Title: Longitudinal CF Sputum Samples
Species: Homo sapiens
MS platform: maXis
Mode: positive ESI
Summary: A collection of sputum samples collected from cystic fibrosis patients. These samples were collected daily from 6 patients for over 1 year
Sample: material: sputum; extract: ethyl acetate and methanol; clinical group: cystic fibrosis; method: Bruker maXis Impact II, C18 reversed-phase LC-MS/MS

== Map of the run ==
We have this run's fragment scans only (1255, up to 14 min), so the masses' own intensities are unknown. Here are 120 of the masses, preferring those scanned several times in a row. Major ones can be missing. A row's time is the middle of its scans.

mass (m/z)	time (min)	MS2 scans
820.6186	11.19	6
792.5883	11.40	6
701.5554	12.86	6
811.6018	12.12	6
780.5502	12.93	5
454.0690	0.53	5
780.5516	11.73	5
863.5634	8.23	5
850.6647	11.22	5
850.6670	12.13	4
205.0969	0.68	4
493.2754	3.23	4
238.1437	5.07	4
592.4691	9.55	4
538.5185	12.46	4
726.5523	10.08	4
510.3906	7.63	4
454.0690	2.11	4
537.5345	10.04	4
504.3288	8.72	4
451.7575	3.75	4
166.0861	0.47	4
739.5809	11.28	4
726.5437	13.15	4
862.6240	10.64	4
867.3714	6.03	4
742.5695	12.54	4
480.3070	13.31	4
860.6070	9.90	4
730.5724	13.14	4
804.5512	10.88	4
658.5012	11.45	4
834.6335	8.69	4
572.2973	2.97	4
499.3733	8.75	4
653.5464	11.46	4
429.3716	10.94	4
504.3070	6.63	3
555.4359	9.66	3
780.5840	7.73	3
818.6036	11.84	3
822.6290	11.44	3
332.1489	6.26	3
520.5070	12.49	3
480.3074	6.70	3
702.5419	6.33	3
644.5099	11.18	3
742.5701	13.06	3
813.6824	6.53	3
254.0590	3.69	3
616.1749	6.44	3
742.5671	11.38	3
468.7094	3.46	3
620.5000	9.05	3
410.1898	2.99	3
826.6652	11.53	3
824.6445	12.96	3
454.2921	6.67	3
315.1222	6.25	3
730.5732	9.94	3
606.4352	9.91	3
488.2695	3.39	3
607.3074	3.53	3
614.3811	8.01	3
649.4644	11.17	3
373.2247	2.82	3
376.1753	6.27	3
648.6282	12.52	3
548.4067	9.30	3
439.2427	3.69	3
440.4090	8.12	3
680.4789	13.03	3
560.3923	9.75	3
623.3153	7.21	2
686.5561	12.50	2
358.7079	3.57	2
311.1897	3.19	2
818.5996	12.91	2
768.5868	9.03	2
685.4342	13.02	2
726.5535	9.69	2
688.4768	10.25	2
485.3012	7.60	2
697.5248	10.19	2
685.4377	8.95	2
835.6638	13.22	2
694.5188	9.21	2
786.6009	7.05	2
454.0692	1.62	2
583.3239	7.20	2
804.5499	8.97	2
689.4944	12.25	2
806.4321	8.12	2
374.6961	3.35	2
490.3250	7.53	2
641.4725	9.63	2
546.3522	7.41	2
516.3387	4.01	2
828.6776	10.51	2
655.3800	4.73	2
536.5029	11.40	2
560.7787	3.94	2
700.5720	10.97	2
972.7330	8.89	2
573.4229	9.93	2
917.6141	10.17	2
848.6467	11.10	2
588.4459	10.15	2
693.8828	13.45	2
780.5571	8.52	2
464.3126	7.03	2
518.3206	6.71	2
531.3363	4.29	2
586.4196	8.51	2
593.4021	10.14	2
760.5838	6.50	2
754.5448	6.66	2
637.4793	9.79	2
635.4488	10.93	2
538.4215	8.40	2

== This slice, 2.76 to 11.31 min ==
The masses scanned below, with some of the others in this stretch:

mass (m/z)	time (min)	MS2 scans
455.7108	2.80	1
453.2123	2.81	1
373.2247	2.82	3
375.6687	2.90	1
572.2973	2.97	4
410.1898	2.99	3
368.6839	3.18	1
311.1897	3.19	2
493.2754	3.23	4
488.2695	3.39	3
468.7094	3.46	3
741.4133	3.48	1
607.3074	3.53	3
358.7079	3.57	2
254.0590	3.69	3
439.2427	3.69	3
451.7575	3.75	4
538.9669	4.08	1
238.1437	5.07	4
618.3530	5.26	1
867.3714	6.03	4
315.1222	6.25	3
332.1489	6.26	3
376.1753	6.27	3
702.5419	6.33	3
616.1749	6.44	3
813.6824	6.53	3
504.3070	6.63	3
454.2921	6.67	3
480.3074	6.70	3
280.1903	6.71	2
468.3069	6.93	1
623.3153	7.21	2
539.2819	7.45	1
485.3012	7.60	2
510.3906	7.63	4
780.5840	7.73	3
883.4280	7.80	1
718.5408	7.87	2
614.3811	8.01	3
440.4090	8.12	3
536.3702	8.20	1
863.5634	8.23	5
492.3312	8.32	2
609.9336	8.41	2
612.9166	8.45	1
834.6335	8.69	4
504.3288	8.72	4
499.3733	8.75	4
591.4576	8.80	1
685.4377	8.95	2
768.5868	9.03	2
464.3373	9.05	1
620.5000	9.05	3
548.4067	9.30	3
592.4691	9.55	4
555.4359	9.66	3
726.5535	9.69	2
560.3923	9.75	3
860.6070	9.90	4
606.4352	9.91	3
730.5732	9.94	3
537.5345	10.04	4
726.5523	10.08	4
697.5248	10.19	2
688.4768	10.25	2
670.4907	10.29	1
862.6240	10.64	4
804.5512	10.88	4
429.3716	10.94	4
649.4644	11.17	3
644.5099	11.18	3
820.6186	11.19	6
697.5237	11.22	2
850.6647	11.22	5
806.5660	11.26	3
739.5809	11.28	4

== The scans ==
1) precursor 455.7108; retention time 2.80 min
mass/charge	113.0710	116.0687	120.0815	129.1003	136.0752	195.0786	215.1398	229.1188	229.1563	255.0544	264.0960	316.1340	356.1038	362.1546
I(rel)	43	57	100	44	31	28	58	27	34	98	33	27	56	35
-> Small ions: 113.0710 C5H9N2O+.

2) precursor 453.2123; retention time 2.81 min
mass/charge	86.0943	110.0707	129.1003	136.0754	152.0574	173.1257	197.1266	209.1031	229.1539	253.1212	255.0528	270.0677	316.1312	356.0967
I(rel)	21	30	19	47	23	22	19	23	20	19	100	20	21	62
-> Small ions: 136.0754 C8H10NO+, 110.0707 C5H8N3+.

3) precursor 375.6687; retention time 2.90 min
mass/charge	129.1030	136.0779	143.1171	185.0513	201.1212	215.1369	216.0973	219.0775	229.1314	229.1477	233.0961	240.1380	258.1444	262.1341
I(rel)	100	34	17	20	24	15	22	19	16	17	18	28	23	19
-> No confident match or formula.

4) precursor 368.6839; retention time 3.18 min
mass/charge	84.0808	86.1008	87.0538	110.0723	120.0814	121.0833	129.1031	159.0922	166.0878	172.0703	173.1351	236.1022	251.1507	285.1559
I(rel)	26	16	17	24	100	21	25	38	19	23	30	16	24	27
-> Small ions: 159.0922 C10H11N2+, 84.0808 C5H10N+.

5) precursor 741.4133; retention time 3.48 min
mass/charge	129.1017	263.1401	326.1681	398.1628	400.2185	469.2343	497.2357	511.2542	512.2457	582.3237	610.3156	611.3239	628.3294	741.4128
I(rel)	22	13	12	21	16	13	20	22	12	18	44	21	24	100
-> Formula C40H50F2N10O2 ([M+H]+), rings plus double bonds: 20. No structure assigned.
Fragment ions:
- 741.4128: C40H51F2N10O2+ precursor
- 611.3239: C34H40FN8O2+
- 610.3156: C34H39FN8O2+•
- 512.2457: C30H31FN5O2+
- 497.2357: C30H30FN4O2+
- 398.1628: C18H18F2N9+
- 326.1681: C16H22F2N3O2+
- 263.1401: C12H16FN6+
- 129.1017: C6H13N2O+

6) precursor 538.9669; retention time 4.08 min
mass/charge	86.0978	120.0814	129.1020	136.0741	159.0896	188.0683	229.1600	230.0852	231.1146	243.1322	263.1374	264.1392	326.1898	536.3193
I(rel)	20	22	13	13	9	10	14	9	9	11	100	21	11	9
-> Small ions: 129.1020 C6H13N2O+, 120.0814 C8H10N+.

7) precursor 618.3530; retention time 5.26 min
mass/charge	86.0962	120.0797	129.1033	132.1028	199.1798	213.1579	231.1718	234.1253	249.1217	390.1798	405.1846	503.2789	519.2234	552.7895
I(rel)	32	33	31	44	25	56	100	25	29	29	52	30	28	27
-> Small ions: 86.0962 C5H12N+.

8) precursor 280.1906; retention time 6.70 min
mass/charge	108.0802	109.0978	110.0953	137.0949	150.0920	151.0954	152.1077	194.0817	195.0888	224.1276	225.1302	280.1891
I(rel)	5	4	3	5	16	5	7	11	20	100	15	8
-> Ion C16H26NO3+, likely [M+H]+ of C16H25NO3; structure open.
Fragment ions:
- 280.1891: C16H26NO3+ precursor
- 224.1276: C12H18NO3+ (C4H8 lost)
- 195.0888: C10H13NO3+•
- 194.0817: C10H12NO3+ (C6H14 lost)
- 152.1077: C9H14NO+
- 150.0920: C9H12NO+
- 108.0802: C7H10N+

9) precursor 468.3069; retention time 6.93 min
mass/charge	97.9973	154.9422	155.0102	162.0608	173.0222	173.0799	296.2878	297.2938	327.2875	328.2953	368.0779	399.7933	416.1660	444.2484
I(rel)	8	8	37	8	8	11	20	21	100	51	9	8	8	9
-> Level 3: LPE 17:0 | C22H46NO7P | [M+H]+.
Fragment ions:
- 173.0799: C8H13O4+
- 155.0102: C3H8O5P+

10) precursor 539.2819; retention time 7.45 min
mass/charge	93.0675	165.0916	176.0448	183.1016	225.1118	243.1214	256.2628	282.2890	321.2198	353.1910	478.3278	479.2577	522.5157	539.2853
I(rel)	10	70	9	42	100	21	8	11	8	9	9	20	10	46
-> Best ion formula, uncertain: C26H44NaO10+.
Fragment ions:
- 539.2853: C26H44NaO10+ precursor
- 321.2198: C23H29O+
- 243.1214: C12H19O5+
- 225.1118: C12H17O4+
- 183.1016: C10H15O3+
- 165.0916: C10H13O2+

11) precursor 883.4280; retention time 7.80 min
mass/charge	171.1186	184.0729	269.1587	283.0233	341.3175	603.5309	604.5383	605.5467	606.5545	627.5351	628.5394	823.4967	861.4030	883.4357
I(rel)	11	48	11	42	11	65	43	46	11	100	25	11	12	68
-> Unassigned.

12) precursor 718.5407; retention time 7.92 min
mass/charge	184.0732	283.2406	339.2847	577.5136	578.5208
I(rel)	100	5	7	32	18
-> Ion formula C39H77NO8P+; adduct and structure open. Class: Glycerophospholipids.
Fragment ions:
- 283.2406: C21H31+

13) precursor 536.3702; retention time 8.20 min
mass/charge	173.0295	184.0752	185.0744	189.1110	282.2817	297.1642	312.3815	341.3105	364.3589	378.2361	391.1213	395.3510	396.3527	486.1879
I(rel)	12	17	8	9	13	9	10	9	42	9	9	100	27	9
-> Ion formula C27H55NO7P+; adduct and structure open. Class: Glycerophospholipids.
Fragment ions:
- 395.3510: C25H47O3+
- 189.1110: C9H17O4+

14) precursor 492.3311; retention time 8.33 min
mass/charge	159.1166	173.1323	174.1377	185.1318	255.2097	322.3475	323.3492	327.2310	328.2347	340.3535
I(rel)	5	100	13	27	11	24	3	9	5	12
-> Ion C28H46NO6+, likely [M+NH4]+ of C28H42O6; structure open. Class: Prenol lipids.
Fragment ions:
- 327.2310: C22H31O2+
- 255.2097: C19H27+
- 185.1318: C14H17+
- 173.1323: C13H17+
- 159.1166: C12H15+
Possible structures for C28H42O6 [M+NH4]+ (probability):
- CC(=O)OCCOCCOCCOC(=O)C1(C)CCCC2(C)c3ccc(C(C)C)cc3CCC12 (in silico), p=16%
- not listed, p=84%

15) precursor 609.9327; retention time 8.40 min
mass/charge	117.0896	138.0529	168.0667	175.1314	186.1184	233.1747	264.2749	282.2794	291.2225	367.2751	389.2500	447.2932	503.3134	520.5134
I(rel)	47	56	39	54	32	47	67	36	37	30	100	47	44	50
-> Unknown.

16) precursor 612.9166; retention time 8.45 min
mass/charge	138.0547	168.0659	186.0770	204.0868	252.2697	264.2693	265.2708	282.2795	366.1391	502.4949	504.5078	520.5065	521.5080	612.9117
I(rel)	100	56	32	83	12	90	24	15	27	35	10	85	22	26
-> Small ions: 168.0659 C8H10NO3+, 138.0547 C7H8NO2+.

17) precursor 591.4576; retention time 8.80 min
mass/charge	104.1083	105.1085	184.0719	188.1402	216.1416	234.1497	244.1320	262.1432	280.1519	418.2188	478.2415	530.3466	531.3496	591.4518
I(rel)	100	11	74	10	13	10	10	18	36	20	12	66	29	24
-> Best ion formula, uncertain: C32H65NO6P+. The selected precursor is its M+1 isotope peak.

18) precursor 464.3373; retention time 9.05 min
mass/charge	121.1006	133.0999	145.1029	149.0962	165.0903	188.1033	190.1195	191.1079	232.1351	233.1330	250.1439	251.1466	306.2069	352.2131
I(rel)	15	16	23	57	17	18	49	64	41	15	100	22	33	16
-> Best ion formula, uncertain: C27H46NO5+.
Fragment ions:
- 352.2131: C19H30NO5+
- 306.2069: C18H28NO3+
- 250.1439: C14H20NO3+
- 233.1330: C18H17+
- 165.0903: C10H13O2+
- 149.0962: C10H13O+
- 121.1006: C9H13+

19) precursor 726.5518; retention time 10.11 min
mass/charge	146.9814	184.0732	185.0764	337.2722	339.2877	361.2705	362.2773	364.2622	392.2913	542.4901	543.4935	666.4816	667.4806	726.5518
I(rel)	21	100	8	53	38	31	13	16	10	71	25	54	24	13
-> Neutral losses: C3H9N to 667.4806.

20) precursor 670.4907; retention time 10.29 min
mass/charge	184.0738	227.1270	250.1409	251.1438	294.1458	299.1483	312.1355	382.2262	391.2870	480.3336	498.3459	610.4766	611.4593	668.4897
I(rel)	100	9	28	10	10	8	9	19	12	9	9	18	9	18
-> A weak lead: SM 31:5;O2, C36H65N2O6P, [M+NH4]+.
Fragment ions:
- 498.3459: C26H49N3O4P+
- 312.1355: C15H23NO4P+

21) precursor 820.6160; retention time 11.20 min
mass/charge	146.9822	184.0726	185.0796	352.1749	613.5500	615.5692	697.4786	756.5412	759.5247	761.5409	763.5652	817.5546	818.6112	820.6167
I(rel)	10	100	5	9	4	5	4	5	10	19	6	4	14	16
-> Ion C48H87NO7P+, likely [M+H]+ of C48H86NO7P; structure open. Class: Glycerophospholipids.
Fragment ions:
- 615.5692: C41H75O3+

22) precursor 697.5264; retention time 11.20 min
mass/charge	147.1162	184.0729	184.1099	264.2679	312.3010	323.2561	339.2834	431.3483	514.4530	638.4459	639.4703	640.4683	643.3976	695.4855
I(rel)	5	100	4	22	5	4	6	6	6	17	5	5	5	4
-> Ion C39H74N2O6P+, likely [M+H]+ of C39H73N2O6P; structure open. Class: Sphingolipids.
Fragment ions:
- 640.4683: C36H67NO6P+ (C3H7N lost)
- 264.2679: C18H34N+
- 147.1162: C11H15+

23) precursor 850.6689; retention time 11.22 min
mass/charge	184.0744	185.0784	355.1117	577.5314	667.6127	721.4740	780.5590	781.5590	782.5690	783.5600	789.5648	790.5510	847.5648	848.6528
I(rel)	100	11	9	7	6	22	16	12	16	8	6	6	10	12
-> Ion formula C50H93NO7P+; adduct and structure open. This scan alone may not settle the call.

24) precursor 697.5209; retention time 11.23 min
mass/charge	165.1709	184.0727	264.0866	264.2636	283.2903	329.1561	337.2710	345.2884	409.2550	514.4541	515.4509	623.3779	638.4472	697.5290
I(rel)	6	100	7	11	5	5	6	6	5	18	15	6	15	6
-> Ion formula C37H75N2NaO6P+; adduct and structure open.
Fragment ions:
- 697.5290: C37H75N2NaO6P+ precursor
- 337.2710: C19H38NaO3+

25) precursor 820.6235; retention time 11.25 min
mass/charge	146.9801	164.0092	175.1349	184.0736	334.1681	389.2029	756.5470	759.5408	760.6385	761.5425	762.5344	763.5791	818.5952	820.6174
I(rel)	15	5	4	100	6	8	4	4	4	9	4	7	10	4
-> Probably PC O-40:6, C48H86NO7P, as [M+H]+. This scan alone may not settle the call.

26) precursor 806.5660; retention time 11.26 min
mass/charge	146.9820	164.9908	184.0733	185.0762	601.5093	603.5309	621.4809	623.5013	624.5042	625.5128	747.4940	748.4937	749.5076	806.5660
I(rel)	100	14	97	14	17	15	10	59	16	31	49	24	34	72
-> Ion formula C46H81NO8P+; adduct and structure open. Class: Glycerophospholipids. This scan alone may not settle the call.
Fragment ions:
- 749.5076: C43H74O8P+ (C3H7N lost)
- 748.4937: C42H71NO8P+ (C4H10 lost)
- 747.4940: C43H72O8P+ (C3H9N lost)

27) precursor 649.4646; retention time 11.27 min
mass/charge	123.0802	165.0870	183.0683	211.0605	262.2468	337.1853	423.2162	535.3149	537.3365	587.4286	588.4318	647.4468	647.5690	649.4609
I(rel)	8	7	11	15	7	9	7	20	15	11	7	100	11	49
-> Best ion formula, uncertain: C38H65O8+. This scan alone may not settle the call.

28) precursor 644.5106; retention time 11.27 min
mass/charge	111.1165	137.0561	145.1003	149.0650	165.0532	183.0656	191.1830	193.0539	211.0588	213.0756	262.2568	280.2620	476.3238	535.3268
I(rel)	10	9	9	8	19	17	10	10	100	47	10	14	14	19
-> Best ion formula, uncertain: C36H70NO8+. This scan alone may not settle the call.

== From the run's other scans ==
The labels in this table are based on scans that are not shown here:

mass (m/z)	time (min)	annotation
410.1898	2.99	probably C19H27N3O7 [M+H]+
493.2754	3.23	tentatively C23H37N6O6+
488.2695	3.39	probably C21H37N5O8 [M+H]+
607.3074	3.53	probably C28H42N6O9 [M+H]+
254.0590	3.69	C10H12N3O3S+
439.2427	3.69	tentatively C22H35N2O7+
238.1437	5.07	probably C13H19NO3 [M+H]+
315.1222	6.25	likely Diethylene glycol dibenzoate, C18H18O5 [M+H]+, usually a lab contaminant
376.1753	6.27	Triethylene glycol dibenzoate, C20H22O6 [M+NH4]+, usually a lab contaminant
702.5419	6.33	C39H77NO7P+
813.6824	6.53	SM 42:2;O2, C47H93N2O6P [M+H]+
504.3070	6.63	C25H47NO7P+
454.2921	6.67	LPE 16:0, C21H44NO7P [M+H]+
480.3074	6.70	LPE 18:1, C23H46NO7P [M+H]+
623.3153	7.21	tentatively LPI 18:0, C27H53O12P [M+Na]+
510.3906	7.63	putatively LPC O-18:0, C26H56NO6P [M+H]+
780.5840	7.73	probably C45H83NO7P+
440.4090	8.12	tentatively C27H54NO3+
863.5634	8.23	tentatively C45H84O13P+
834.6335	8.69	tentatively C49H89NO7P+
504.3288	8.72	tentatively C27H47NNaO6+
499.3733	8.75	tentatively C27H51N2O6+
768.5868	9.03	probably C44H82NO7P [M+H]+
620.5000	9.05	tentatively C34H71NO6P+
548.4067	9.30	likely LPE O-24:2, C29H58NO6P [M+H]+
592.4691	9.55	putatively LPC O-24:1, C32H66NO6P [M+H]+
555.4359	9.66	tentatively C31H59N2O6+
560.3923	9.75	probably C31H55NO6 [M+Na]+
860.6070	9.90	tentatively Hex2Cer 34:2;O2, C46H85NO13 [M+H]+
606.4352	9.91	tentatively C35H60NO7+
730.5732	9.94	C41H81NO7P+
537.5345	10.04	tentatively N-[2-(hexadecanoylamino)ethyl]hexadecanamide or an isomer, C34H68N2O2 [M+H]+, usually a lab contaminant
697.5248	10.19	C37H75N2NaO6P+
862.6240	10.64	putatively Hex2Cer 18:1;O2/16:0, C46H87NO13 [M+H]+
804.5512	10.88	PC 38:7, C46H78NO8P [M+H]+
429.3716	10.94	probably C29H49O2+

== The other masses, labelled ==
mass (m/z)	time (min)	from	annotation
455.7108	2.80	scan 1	unknown
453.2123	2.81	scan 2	unknown
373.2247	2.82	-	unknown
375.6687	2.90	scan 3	unknown
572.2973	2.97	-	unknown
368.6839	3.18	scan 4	unknown
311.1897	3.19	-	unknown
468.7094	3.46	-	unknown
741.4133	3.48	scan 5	probably C40H50F2N10O2 [M+H]+
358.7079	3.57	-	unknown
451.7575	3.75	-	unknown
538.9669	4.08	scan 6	unknown
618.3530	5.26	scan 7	unknown
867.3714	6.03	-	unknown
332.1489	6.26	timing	probably [M+NH4]+ of the molecule that gives 315.1222 (likely Diethylene glycol dibenzoate), usually a lab contaminant
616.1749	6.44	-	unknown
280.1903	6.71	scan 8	probably C16H25NO3 [M+H]+
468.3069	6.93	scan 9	LPE 17:0, C22H46NO7P [M+H]+
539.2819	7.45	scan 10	tentatively C26H44NaO10+
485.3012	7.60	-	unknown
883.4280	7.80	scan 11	unknown
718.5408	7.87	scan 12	C39H77NO8P+
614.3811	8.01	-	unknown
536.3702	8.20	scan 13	C27H55NO7P+
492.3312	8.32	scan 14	probably C28H42O6 [M+NH4]+
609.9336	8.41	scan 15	unknown
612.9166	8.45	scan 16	unknown
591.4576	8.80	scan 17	perhaps an isotope peak of C32H65NO6P+
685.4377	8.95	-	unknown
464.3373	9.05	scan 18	tentatively C27H46NO5+
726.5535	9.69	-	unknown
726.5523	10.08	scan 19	unknown
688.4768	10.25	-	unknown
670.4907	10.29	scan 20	tentatively SM 31:5;O2, C36H65N2O6P [M+NH4]+
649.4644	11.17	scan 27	tentatively C38H65O8+
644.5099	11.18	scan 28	tentatively C36H70NO8+
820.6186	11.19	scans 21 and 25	likely PC O-40:6, C48H86NO7P [M+H]+
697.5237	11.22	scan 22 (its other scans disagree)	probably C39H73N2O6P [M+H]+
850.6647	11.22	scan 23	probably C50H93NO7P+
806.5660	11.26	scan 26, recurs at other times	probably C46H81NO8P+ (perhaps background, or a peak's tail)
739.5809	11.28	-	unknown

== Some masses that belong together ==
- At 6.25 min, 2 masses probably come from one molecule, likely Diethylene glycol dibenzoate (C18H18O5), usually a lab contaminant: 315.1222 [M+H]+ and 332.1489 [M+NH4]+.